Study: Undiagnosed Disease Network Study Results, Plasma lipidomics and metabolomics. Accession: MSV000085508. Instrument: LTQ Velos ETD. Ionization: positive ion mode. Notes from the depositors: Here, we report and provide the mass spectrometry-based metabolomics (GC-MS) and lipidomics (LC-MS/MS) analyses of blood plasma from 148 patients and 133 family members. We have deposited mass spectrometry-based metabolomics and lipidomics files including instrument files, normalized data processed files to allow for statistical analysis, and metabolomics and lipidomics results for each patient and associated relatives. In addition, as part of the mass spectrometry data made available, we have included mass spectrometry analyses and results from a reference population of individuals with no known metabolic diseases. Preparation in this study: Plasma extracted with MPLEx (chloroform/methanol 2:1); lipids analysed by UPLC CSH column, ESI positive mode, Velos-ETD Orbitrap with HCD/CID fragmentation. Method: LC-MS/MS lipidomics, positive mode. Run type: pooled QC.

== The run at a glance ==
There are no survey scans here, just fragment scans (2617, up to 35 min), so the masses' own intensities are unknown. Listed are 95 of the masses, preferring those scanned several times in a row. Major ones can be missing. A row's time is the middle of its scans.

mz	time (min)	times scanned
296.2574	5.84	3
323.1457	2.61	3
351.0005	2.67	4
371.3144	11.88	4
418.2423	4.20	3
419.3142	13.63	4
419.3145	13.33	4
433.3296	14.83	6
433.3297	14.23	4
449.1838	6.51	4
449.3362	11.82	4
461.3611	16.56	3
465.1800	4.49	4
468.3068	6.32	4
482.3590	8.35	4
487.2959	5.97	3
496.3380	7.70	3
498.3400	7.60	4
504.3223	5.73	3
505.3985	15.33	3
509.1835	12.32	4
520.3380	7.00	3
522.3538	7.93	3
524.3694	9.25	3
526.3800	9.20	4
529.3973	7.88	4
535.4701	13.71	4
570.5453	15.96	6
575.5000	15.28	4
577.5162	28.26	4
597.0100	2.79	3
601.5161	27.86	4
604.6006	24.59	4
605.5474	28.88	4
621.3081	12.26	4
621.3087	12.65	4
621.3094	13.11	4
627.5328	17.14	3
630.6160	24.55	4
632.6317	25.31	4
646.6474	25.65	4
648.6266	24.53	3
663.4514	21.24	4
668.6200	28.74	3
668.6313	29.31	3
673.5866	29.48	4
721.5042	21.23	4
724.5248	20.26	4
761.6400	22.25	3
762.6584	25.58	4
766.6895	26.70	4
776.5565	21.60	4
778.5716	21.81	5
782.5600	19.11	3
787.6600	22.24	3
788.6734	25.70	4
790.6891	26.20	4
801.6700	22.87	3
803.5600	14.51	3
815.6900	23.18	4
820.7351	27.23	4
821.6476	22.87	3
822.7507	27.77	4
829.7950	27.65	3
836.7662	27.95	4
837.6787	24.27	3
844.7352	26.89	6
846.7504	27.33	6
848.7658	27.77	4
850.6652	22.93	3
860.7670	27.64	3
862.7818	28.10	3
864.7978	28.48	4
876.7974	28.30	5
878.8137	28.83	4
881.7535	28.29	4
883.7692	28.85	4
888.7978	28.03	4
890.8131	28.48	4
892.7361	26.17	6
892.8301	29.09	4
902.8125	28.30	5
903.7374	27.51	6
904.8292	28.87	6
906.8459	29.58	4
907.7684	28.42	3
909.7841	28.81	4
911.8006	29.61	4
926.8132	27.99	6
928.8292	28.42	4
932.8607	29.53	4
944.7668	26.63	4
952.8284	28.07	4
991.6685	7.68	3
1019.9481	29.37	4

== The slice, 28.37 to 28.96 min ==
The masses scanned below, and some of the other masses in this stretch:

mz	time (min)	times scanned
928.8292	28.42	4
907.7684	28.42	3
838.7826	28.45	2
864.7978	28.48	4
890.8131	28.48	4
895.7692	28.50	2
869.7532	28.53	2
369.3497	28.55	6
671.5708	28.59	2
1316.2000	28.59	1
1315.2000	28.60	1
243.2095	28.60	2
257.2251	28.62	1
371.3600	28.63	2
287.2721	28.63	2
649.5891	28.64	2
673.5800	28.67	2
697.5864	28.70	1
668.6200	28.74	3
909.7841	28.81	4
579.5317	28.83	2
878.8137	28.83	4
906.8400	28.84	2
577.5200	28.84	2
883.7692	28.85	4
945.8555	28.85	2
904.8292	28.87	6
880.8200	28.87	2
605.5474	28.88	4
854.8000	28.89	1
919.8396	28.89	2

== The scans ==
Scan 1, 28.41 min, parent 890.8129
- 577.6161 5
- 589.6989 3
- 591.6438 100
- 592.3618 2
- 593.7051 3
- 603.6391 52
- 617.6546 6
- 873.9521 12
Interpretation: Likely formula C56H104O6 ([M+NH4]+, ion C56H108NO6+). Likely class: Glycerolipids. A better scan would help confirm this.
Peak formulas, by exact mass:
  591.6438 C41H83O+

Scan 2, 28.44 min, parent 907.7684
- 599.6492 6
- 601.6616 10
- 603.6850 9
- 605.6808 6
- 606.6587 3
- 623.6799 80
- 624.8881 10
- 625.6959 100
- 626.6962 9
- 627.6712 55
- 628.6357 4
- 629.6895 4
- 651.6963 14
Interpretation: The ion is C57H104NaO6+. A better scan would help confirm this.

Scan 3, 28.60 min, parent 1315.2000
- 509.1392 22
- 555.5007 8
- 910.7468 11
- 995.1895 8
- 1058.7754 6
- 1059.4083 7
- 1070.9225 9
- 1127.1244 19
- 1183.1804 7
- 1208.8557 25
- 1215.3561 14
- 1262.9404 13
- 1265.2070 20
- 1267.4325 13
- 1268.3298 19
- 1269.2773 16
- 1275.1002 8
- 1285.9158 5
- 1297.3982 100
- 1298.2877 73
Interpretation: Ion formula probably C90H156NO4+. Another ion of the same compound would help confirm this.

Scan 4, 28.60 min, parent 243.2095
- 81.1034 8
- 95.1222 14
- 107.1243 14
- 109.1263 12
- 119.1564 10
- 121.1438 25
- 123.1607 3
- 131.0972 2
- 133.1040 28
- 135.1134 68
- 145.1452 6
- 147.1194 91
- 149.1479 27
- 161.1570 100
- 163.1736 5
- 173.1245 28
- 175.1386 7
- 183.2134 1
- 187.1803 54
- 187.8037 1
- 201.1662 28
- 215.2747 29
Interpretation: The ion is C18H27+. A better scan would help confirm this. Some main peaks are unassigned, so the spectrum may be mixed.

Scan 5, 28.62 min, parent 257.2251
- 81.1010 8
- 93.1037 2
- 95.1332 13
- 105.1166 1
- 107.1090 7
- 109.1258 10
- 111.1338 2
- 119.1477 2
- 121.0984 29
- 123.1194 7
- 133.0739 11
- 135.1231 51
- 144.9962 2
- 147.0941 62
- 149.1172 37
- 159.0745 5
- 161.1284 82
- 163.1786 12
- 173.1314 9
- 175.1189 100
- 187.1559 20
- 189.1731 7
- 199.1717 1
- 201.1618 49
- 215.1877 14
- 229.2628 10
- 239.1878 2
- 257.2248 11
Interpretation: The ion is C19H29+. A better scan would help confirm this. Some main peaks are unassigned, so the spectrum may be mixed.

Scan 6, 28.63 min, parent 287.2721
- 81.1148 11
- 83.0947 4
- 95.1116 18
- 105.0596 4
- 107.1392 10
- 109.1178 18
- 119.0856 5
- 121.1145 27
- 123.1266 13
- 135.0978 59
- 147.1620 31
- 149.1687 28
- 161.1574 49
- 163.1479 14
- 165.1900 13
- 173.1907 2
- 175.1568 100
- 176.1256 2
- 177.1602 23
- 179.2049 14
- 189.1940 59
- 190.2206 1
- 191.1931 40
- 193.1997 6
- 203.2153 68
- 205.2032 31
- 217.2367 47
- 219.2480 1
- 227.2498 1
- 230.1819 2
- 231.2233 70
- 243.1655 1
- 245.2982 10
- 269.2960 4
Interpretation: The ion is C21H35+. A better scan would help confirm this. Some main peaks are unassigned, so the spectrum may be mixed.

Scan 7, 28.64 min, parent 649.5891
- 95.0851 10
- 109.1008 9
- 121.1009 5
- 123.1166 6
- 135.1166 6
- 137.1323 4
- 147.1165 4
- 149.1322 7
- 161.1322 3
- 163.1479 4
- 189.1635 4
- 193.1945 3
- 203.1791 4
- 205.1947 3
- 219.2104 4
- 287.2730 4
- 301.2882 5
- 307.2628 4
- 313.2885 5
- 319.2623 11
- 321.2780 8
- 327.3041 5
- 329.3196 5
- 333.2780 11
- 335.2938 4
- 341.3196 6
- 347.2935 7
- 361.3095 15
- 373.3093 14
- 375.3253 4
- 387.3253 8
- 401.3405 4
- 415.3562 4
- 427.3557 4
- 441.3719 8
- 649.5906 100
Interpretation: Ion formula probably C45H77O2+.
Peak formulas, by exact mass:
  95.0851 C7H11+
  109.1008 C8H13+
  121.1009 C9H13+
  123.1166 C9H15+
  135.1166 C10H15+
  137.1323 C10H17+
  147.1165 C11H15+
  149.1322 C11H17+
  161.1322 C12H17+
  163.1479 C12H19+
  189.1635 C14H21+
  193.1945 C14H25+
  203.1791 C15H23+
  205.1947 C15H25+
  219.2104 C16H27+
  287.2730 C21H35+
  301.2882 C22H37+
  307.2628 C20H35O2+
  313.2885 C23H37+
  319.2623 C21H35O2+
  321.2780 C21H37O2+
  327.3041 C24H39+
  329.3196 C24H41+
  333.2780 C22H37O2+
  335.2938 C22H39O2+
  341.3196 C25H41+
  347.2935 C23H39O2+
  361.3095 C24H41O2+
  373.3093 C25H41O2+
  375.3253 C25H43O2+
  387.3253 C26H43O2+
  401.3405 C27H45O2+
  415.3562 C28H47O2+
  427.3557 C29H47O2+
  441.3719 C30H49O2+
  649.5906 precursor

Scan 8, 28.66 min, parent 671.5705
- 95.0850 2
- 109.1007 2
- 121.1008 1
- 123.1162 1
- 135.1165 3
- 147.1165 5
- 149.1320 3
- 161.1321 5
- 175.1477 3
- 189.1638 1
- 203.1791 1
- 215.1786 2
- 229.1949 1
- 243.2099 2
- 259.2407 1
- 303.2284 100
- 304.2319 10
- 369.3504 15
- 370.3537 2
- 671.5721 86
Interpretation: C45H76O2, [M+Na]+: CE 18:2 or an isomer (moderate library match). Belongs to cholesteryl ester.
Peak formulas, by exact mass:
  121.1008 C9H13+
  161.1321 C12H17+
  259.2407 C19H31+
  303.2284 C18H32NaO2+
  369.3504 C27H45+
  671.5721 precursor

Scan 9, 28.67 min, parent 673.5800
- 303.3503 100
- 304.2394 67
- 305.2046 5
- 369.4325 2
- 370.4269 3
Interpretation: Ion formula probably C45H76NaO2+. What was isolated is the M+2 isotope of that ion.

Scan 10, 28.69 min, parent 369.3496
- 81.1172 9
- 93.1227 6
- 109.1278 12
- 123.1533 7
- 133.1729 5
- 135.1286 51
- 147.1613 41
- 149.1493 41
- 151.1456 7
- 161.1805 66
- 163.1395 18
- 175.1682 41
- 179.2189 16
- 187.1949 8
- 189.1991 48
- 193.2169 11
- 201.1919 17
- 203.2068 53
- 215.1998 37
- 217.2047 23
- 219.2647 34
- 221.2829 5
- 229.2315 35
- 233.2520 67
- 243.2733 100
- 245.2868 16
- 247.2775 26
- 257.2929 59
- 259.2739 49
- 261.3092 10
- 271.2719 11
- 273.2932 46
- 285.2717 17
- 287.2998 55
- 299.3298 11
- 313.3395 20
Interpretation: Ion formula probably C27H45+. A better scan would help confirm this. Some main peaks are unassigned, so the spectrum may be mixed.

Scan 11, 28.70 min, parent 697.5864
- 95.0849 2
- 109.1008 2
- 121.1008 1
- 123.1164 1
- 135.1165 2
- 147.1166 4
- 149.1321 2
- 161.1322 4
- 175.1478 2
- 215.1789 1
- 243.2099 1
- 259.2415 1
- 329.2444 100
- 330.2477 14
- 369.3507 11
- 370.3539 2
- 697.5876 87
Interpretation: Likely formula C47H78O2 ([M+Na]+, ion C47H78NaO2+). Likely class: Steroids and steroid derivatives.
Peak formulas, by exact mass:
  161.1322 C12H17+
  329.2444 C20H34NaO2+
  369.3507 C27H45+
  697.5876 precursor

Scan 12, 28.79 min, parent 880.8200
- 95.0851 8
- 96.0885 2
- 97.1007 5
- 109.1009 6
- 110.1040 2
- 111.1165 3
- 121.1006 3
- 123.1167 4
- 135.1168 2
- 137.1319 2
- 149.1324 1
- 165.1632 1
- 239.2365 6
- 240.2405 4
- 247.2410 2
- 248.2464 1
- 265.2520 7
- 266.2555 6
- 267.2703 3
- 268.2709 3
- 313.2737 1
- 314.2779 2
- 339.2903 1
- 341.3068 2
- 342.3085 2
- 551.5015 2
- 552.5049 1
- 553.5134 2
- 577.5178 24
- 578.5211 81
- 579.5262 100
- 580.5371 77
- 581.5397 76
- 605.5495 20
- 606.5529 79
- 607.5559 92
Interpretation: The ion is C55H108NO6+. What was isolated is the M+2 isotope of that ion.

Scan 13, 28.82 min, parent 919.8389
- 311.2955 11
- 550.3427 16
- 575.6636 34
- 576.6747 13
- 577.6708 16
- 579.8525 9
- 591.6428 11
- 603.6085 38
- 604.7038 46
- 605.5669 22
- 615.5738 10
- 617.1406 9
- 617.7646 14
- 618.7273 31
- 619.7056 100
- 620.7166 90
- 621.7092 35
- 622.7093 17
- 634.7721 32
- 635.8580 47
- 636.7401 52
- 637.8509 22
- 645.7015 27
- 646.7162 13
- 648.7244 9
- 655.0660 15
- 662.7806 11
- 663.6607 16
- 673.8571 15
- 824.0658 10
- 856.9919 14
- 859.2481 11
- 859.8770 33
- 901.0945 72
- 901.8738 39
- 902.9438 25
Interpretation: Ion formula probably C57H111N2O6+. Another ion of the same compound would help confirm this.

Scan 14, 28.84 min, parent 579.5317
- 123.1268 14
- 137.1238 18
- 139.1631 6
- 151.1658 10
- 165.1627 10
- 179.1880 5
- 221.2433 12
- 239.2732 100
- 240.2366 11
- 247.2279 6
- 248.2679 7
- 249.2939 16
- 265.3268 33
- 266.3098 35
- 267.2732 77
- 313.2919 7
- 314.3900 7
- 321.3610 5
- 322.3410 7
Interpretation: The ion is C37H71O4+. A better scan would help confirm this.

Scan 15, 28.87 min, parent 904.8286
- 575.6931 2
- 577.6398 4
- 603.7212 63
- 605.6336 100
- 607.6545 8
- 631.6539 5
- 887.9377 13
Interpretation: Ion formula probably C57H110NO6+.

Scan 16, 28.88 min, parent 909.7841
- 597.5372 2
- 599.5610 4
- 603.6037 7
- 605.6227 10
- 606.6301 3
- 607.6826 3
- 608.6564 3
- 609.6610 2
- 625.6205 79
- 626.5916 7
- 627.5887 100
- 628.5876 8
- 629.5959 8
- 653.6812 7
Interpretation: Likely formula C57H106O6 ([M+Na]+, ion C57H106NaO6+). Likely class: Glycerolipids. A better scan would help confirm this.
Peak formulas, by exact mass:
  605.6227 C41H81O2+
  627.5887 C39H79O5+
  653.6812 C43H89O3+

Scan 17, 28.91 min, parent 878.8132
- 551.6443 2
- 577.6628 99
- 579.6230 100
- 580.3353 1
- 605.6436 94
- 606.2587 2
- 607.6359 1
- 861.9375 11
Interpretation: Ion formula probably C55H108NO6+.
Peak formulas, by exact mass:
  577.6628 C41H85+

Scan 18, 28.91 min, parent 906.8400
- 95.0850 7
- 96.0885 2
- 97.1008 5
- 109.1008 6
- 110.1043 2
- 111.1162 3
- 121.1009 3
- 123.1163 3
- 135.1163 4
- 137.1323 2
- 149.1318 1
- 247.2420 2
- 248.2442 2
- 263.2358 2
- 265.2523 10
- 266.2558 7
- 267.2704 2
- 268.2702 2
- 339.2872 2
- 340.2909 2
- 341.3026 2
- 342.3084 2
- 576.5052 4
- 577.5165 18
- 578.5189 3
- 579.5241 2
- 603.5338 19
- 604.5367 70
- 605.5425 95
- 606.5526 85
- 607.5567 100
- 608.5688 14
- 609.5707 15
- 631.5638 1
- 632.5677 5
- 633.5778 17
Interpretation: Ion formula probably C57H110NO6+. What was isolated is the M+2 isotope of that ion.

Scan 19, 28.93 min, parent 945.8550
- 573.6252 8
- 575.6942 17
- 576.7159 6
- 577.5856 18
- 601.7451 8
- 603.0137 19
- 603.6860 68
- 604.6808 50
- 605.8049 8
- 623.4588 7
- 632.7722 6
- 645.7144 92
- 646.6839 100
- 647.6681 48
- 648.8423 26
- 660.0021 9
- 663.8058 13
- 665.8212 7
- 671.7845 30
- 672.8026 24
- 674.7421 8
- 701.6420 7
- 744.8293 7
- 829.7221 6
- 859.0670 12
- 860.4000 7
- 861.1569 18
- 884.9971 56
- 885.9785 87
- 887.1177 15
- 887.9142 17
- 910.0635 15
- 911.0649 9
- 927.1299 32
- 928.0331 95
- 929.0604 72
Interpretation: Ion formula probably C59H113N2O6+. Another ion of the same compound would help confirm this.

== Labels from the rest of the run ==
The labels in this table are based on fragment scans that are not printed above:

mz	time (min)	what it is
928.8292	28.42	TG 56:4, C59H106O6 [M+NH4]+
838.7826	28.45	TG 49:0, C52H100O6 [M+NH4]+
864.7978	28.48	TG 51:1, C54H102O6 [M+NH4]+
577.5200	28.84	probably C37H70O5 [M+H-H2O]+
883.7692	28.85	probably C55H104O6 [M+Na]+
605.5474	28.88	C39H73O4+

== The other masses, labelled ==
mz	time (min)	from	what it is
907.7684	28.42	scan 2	probably C57H104NaO6+
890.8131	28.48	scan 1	probably C56H104O6 [M+NH4]+
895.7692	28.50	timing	probably [M+Na]+ of the molecule that gives 890.8131 (C56H104O6)
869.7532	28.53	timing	probably [M+Na]+ of the molecule that gives 864.7978 (TG 51:1)
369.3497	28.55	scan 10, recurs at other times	tentatively C27H45+ (the spectrum may be mixed) (perhaps background, or a peak's tail)
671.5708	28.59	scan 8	tentatively CE 18:2 or an isomer, C45H76O2 [M+Na]+
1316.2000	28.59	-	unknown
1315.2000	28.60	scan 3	tentatively C90H156NO4+
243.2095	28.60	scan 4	probably C18H27+ (the spectrum may be mixed)
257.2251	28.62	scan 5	probably C19H29+ (the spectrum may be mixed)
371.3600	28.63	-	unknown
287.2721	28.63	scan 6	probably C21H35+ (the spectrum may be mixed)
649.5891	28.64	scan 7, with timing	probably [M+H]+ of the molecule that gives 671.5708 (tentatively CE 18:2 or an isomer)
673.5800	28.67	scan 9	perhaps an isotope peak of C45H76NaO2+
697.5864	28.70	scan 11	probably C47H78O2 [M+Na]+
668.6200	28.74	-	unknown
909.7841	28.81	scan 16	probably C57H106O6 [M+Na]+
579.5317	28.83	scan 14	probably C37H71O4+
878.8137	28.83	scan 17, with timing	probably [M+NH4]+ of the molecule that gives 883.7692 (C55H104O6)
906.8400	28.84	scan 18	perhaps an isotope peak of C57H110NO6+
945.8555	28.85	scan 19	tentatively C59H113N2O6+
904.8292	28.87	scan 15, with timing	probably [M+NH4]+ of the molecule that gives 909.7841 (C57H106O6)
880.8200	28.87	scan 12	perhaps an isotope peak of C55H108NO6+
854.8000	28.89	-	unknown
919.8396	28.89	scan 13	tentatively C57H111N2O6+

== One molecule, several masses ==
- At 28.48 min, 2 masses probably come from one molecule, TG 51:1 (C54H102O6): 864.7978 [M+NH4]+ and 869.7532 [M+Na]+.
- At 28.48 min, 2 masses probably come from one molecule, C56H104O6: 890.8131 [M+NH4]+ and 895.7692 [M+Na]+.
- At 28.59 min, 2 masses probably come from one molecule, tentatively CE 18:2 or an isomer (C45H76O2): 671.5708 [M+Na]+ and 649.5891 [M+H]+.
- At 28.81 min, 2 masses probably come from one molecule, C57H106O6: 909.7841 [M+Na]+ and 904.8292 [M+NH4]+.
- At 28.85 min, 2 masses probably come from one molecule, C55H104O6: 883.7692 [M+Na]+ and 878.8137 [M+NH4]+.